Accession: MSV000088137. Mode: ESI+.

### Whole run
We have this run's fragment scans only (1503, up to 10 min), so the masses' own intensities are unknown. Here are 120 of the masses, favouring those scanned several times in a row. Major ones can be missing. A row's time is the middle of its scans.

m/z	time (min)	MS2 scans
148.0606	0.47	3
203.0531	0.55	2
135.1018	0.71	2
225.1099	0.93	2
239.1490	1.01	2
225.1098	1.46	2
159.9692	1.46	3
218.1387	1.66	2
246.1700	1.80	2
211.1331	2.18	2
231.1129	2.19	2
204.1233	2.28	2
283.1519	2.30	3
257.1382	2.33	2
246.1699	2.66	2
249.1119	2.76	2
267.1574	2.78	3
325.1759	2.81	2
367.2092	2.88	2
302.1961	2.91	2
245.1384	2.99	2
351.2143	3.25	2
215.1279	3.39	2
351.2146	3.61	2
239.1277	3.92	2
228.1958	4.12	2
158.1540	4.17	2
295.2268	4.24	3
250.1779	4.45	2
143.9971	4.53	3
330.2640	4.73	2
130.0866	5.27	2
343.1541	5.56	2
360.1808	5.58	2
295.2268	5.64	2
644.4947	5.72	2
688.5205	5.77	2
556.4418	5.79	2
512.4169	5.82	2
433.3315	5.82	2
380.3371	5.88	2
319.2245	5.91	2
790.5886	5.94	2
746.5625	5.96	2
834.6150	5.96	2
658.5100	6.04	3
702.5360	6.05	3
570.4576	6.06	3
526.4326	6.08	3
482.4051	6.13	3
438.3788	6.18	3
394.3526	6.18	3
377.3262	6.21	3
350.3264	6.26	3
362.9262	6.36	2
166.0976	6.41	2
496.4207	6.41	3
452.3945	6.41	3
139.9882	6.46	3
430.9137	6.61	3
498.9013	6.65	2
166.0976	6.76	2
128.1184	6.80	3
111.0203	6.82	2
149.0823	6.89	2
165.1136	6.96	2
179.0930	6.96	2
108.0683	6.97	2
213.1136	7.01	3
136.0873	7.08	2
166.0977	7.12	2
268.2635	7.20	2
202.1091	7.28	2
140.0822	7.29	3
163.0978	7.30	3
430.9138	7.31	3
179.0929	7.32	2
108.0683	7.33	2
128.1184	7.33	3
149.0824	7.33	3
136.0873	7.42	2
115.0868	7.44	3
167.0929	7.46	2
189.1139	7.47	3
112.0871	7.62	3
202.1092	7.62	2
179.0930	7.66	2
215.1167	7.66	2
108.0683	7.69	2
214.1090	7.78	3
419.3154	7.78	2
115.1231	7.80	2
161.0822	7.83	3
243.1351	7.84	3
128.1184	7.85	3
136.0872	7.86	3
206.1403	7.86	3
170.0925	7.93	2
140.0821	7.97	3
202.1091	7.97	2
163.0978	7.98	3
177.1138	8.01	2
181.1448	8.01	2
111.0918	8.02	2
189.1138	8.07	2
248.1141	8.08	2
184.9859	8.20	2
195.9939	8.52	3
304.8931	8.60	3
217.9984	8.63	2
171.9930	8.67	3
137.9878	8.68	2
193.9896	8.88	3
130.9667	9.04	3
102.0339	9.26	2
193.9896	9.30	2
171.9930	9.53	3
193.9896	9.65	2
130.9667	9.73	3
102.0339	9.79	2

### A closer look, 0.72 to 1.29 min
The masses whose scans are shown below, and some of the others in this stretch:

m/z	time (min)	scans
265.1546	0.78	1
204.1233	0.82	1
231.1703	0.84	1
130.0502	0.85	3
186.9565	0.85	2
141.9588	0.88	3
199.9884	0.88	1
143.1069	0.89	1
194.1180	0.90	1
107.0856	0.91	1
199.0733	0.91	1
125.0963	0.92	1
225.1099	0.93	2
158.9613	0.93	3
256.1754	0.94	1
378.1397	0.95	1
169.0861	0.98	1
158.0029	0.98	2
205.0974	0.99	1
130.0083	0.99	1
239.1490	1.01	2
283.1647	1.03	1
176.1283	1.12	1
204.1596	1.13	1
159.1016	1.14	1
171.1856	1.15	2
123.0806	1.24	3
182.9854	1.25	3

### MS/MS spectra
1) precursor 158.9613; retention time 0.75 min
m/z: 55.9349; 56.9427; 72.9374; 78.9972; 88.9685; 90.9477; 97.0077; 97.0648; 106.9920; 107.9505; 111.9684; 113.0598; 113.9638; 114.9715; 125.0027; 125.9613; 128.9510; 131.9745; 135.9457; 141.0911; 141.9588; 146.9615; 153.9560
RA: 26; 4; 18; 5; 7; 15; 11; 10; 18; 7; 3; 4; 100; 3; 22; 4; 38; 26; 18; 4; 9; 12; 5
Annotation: Reads as salt cluster ion. (p = 0.80)

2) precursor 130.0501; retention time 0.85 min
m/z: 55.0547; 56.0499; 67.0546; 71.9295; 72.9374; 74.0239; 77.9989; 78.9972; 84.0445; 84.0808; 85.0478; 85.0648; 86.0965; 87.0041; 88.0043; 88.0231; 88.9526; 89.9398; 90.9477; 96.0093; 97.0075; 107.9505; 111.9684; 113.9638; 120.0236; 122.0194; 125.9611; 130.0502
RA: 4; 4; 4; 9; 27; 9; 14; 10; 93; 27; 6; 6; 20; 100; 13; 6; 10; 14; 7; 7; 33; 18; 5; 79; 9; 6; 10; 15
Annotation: Likely formula C5H7NO3 ([M+H]+, ion C5H8NO3+). Some main peaks are unassigned, so the spectrum may be mixed.

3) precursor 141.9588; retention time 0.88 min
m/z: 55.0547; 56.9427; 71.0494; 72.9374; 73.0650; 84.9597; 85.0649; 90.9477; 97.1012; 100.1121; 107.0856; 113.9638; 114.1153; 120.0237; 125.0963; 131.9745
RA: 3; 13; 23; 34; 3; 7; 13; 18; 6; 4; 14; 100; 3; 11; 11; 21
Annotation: Reads as iron adduct ion (FeC3H4NO2+). (p = 0.97)

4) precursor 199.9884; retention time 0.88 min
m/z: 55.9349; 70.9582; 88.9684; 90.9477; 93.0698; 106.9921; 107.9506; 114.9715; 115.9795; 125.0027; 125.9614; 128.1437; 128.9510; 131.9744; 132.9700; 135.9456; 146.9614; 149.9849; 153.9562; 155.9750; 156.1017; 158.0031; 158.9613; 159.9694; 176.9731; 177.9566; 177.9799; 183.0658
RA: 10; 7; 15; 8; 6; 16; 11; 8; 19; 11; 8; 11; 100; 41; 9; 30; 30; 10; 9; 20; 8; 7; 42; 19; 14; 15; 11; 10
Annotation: Reads as inorganic or metal-containing ion. (p = 0.80)

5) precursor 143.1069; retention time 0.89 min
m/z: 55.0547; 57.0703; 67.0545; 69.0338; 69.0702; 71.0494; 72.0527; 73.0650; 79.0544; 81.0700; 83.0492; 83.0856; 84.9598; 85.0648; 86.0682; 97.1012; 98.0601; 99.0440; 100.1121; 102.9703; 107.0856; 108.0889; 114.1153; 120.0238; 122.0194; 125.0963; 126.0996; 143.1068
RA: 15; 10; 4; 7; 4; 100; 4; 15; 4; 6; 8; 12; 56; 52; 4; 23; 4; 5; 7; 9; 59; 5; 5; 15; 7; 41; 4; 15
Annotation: Likely formula C8H14O2 ([M+H]+, ion C8H15O2+). (p = 0.88).
Assigned peaks: m/z 55.0547 C4H7+ loss of C4H8O2; m/z 57.0703 C4H9+ loss of C4H6O2; m/z 67.0545 C5H7+ loss of C3H8O2; m/z 69.0338 C4H5O+ loss of C4H10O; m/z 71.0494 C4H7O+ loss of C4H8O; m/z 73.0650 C4H9O+ loss of C4H6O; m/z 81.0700 C6H9+ loss of C2H6O2; m/z 83.0492 C5H7O+ loss of C3H8O; m/z 83.0856 C6H11+ loss of C2H4O2; m/z 85.0648 C5H9O+ loss of C3H6O; m/z 97.1012 C7H13+ loss of CH2O2; m/z 99.0440 C5H7O2+ loss of C3H8; m/z 107.0856 C8H11+ loss of 2 H2O; m/z 125.0963 C8H13O+ loss of H2O; m/z 143.1068 C8H15O2+ (precursor)

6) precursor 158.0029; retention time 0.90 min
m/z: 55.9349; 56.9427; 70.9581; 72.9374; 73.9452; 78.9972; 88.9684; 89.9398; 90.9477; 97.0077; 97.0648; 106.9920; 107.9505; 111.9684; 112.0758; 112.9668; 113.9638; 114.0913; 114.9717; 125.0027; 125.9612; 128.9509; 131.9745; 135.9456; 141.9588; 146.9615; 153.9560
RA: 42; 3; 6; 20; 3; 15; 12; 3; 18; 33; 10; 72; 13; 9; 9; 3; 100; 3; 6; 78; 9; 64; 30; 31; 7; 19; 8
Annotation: Reads as inorganic or metal-containing ion. (p = 0.80)

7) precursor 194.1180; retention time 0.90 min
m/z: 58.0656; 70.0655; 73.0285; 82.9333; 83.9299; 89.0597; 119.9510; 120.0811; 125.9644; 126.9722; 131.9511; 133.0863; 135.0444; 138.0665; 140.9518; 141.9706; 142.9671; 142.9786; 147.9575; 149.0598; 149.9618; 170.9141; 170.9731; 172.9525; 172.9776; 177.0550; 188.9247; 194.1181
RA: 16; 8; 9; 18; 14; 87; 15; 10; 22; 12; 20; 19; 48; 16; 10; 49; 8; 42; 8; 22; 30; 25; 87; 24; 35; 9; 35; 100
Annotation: Composition C11H16NO2+; not identified further. A better scan would help confirm this. Some main peaks are unassigned, so the spectrum may be mixed.

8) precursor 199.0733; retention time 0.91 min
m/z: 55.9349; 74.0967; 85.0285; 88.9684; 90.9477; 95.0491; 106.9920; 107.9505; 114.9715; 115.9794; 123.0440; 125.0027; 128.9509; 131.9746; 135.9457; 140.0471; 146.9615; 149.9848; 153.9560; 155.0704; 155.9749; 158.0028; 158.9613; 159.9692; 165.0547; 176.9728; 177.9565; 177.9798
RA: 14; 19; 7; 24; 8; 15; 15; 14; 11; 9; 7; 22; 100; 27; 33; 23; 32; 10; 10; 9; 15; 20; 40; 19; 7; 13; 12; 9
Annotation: Reads as calcium adduct ion (CaC5H16N2O2Na+). (p = 0.73)

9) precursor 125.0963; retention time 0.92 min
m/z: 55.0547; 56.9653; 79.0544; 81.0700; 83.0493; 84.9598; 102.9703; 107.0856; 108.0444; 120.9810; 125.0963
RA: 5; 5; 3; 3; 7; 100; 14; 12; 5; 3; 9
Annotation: Comes out with scan 5, and the two masses fit one molecule, C8H14O2, as [M+H]+ there and [M+H-H2O]+ here. The ion is then C8H13O+.

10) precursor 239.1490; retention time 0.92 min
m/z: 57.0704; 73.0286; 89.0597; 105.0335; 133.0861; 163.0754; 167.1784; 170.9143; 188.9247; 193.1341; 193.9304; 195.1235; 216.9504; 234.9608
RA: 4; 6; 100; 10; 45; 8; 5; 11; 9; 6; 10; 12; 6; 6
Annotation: [M+H]+ of C10H22O6, probably pentaethylene glycol, OCCOCCOCCOCCOCCO. (p = 0.77).
Structure candidates for C10H22O6 [M+H]+, most likely first: pentaethylene glycol, OCCOCCOCCOCCOCCO (77%); other (23%)
Assigned peaks: m/z 57.0704 C4H9+; m/z 73.0286 C3H5O2+; m/z 89.0597 C4H9O2+; m/z 105.0335 C7H5O+; m/z 133.0861 C6H13O3+; m/z 195.1235 C8H19O5+ loss of C2H4O

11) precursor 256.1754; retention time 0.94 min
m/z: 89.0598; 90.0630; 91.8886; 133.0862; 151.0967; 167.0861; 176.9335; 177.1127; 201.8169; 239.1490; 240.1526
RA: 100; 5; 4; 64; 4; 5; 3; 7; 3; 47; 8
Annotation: Elutes with scan 10, and together they fit one molecule, C10H22O6, as [M+H]+ there and [M+NH4]+ here. [M+NH4]+ of C10H22O6, probably pentaethylene glycol, OCCOCCOCCOCCOCCO. (p = 0.90). Likely class: Organooxygen compounds.
Structure candidates for C10H22O6 [M+NH4]+, most likely first: pentaethylene glycol, OCCOCCOCCOCCOCCO (90%); other (10%)
Assigned peaks: m/z 89.0598 C4H9O2+; m/z 133.0862 C6H13O3+; m/z 151.0967 C6H15O4+; m/z 177.1127 C8H17O4+; m/z 239.1490 C10H23O6+ loss of NH3

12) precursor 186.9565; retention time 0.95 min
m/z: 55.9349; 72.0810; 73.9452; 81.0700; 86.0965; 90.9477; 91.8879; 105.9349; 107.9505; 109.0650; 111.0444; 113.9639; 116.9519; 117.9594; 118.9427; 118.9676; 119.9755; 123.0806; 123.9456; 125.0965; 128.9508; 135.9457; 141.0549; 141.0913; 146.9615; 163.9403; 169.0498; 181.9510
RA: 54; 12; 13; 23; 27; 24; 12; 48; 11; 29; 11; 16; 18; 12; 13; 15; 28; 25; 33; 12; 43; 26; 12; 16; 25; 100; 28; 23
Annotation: Reads as inorganic or metal-containing ion. (p = 0.80)

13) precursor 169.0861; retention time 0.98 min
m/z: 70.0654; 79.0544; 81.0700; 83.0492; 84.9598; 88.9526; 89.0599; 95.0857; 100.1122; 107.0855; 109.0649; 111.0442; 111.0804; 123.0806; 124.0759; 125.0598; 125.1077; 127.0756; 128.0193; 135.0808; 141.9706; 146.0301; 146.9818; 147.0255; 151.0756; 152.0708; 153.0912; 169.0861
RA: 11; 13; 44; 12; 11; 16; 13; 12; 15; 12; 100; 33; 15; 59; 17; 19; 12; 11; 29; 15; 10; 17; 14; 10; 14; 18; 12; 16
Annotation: Mass differences fit H2O to 151.0756, CH2O2 to 123.0806, C2H4O2 to 109.0649, C2H2O3 to 95.0857. Fragments with one fitting formula: 135.0808 C9H11O+, 127.0756 C7H11O2+, 125.0598 C7H9O2+, 124.0759 C7H10NO+, 123.0806 C8H11O+, 111.0804 C7H11O+, 111.0442 C6H7O2+, 109.0649 C7H9O+, 107.0855 C8H11+, 95.0857 C7H11+, 89.0599 C4H9O2+, 83.0492 C5H7O+, 81.0700 C6H9+, 79.0544 C6H7+. Formula: undetermined. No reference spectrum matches.

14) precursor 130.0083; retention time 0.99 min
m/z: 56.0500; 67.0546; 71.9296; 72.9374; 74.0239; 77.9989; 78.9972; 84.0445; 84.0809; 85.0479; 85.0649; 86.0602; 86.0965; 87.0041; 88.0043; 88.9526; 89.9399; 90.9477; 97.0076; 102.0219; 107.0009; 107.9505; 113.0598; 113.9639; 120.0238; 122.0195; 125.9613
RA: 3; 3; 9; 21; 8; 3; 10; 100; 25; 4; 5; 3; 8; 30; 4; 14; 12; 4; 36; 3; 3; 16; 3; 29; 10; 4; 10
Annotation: Formula: undetermined. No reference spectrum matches.

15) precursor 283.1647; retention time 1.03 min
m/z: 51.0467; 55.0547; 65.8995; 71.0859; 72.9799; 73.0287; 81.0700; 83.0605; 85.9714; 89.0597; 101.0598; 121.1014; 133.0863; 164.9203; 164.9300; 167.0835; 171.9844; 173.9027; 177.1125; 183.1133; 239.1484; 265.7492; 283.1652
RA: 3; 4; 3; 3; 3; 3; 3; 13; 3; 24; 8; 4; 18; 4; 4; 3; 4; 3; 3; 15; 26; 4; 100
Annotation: Fragments with one fitting formula: 133.0863 C6H13O3+, 121.1014 C9H13+, 101.0598 C5H9O2+, 89.0597 C4H9O2+, 83.0605 C4H7N2+, 81.0700 C6H9+, 73.0287 C3H5O2+, 71.0859 C5H11+, 55.0547 C4H7+. Commonly read as 133.0863 (polyethylene glycol unit), 89.0597 (polyethylene glycol unit), though other structures fit. Formula: undetermined. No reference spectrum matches.

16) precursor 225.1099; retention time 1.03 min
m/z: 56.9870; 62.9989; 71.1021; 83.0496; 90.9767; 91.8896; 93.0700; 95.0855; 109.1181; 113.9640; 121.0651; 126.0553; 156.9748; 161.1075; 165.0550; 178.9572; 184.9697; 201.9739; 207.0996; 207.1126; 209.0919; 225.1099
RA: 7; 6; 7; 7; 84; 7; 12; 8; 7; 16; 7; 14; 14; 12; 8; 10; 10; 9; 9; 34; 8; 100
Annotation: Tentative composition C10H18NaO4+. A better scan would help confirm this. Some main peaks are unassigned, so the spectrum may be mixed.

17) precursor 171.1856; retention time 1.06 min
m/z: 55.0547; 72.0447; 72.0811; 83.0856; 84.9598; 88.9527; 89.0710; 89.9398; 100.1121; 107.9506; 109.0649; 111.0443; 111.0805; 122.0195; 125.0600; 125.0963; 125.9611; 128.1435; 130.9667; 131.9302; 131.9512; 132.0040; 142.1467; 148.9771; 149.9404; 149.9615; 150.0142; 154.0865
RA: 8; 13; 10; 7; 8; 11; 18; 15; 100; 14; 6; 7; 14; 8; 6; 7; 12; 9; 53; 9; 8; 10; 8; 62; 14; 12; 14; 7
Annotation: Composition C10H23N2+; not identified further. A better scan would help confirm this. Some main peaks are unassigned, so the spectrum may be mixed.

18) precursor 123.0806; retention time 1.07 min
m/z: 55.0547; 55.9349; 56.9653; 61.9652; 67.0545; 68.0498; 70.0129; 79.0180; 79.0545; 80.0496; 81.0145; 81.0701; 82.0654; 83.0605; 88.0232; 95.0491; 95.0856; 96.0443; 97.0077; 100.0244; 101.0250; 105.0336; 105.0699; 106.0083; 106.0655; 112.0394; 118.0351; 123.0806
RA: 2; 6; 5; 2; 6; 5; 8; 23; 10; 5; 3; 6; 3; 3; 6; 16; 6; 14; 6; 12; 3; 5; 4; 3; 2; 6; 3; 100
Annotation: Likely formula C8H10O ([M+H]+, ion C8H11O+).

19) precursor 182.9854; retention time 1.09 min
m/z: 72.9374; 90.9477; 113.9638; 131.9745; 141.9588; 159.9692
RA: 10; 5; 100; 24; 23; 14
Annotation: Reads as inorganic or metal-containing ion. (p = 0.80)

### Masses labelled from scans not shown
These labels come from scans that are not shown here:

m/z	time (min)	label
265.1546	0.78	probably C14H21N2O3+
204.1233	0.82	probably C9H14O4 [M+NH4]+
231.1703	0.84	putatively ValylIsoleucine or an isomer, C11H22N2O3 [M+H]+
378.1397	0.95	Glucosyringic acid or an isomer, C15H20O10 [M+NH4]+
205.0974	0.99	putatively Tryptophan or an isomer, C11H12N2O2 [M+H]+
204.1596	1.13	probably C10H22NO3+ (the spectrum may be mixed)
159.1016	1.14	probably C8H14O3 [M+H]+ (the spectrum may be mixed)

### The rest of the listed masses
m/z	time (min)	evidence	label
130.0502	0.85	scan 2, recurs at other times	probably C5H7NO3 [M+H]+ (the spectrum may be mixed) (perhaps background, or a peak's tail)
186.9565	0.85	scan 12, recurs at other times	probably an inorganic or metal-containing ion (perhaps background, or a peak's tail)
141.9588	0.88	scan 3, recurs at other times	probably an iron adduct ion (perhaps background, or a peak's tail)
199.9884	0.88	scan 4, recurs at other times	probably an inorganic or metal-containing ion (perhaps background, or a peak's tail)
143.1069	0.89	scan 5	probably C8H14O2 [M+H]+
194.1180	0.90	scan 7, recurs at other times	probably C11H16NO2+ (the spectrum may be mixed) (perhaps background, or a peak's tail)
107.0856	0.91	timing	probably [M+H-2H2O]+ of the molecule that gives 143.1069 (C8H14O2)
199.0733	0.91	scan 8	probably a calcium adduct ion
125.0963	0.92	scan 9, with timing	probably [M+H-H2O]+ of the molecule that gives 143.1069 (C8H14O2)
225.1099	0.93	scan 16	tentatively C10H18NaO4+ (the spectrum may be mixed)
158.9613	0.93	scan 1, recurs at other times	probably a salt cluster ion (perhaps background, or a peak's tail)
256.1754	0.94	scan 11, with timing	probably [M+NH4]+ of the molecule that gives 239.1490 (likely pentaethylene glycol), usually a lab contaminant
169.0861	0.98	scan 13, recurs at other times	unassigned (perhaps background, or a peak's tail)
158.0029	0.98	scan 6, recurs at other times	probably an inorganic or metal-containing ion (perhaps background, or a peak's tail)
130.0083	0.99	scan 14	unassigned
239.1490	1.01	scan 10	likely pentaethylene glycol, C10H22O6 [M+H]+, usually a lab contaminant
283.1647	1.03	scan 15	unassigned
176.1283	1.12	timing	probably [M+NH4]+ of the molecule that gives 159.1016 (C8H14O3)
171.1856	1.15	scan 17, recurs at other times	probably C10H23N2+ (the spectrum may be mixed) (perhaps background, or a peak's tail)
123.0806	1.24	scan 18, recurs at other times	probably C8H10O [M+H]+ (perhaps background, or a peak's tail)
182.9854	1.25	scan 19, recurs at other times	probably an inorganic or metal-containing ion (perhaps background, or a peak's tail)

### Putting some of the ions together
- At 0.89 min, 3 masses probably come from one molecule, C8H14O2: 143.1069 [M+H]+, 125.0963 [M+H-H2O]+ and 107.0856 [M+H-2H2O]+.
- At 1.01 min, 2 masses probably come from one molecule, likely pentaethylene glycol (C10H22O6), usually a lab contaminant: 239.1490 [M+H]+ and 256.1754 [M+NH4]+.
- At 1.14 min, 2 masses probably come from one molecule, C8H14O3: 159.1016 [M+H]+ and 176.1283 [M+NH4]+.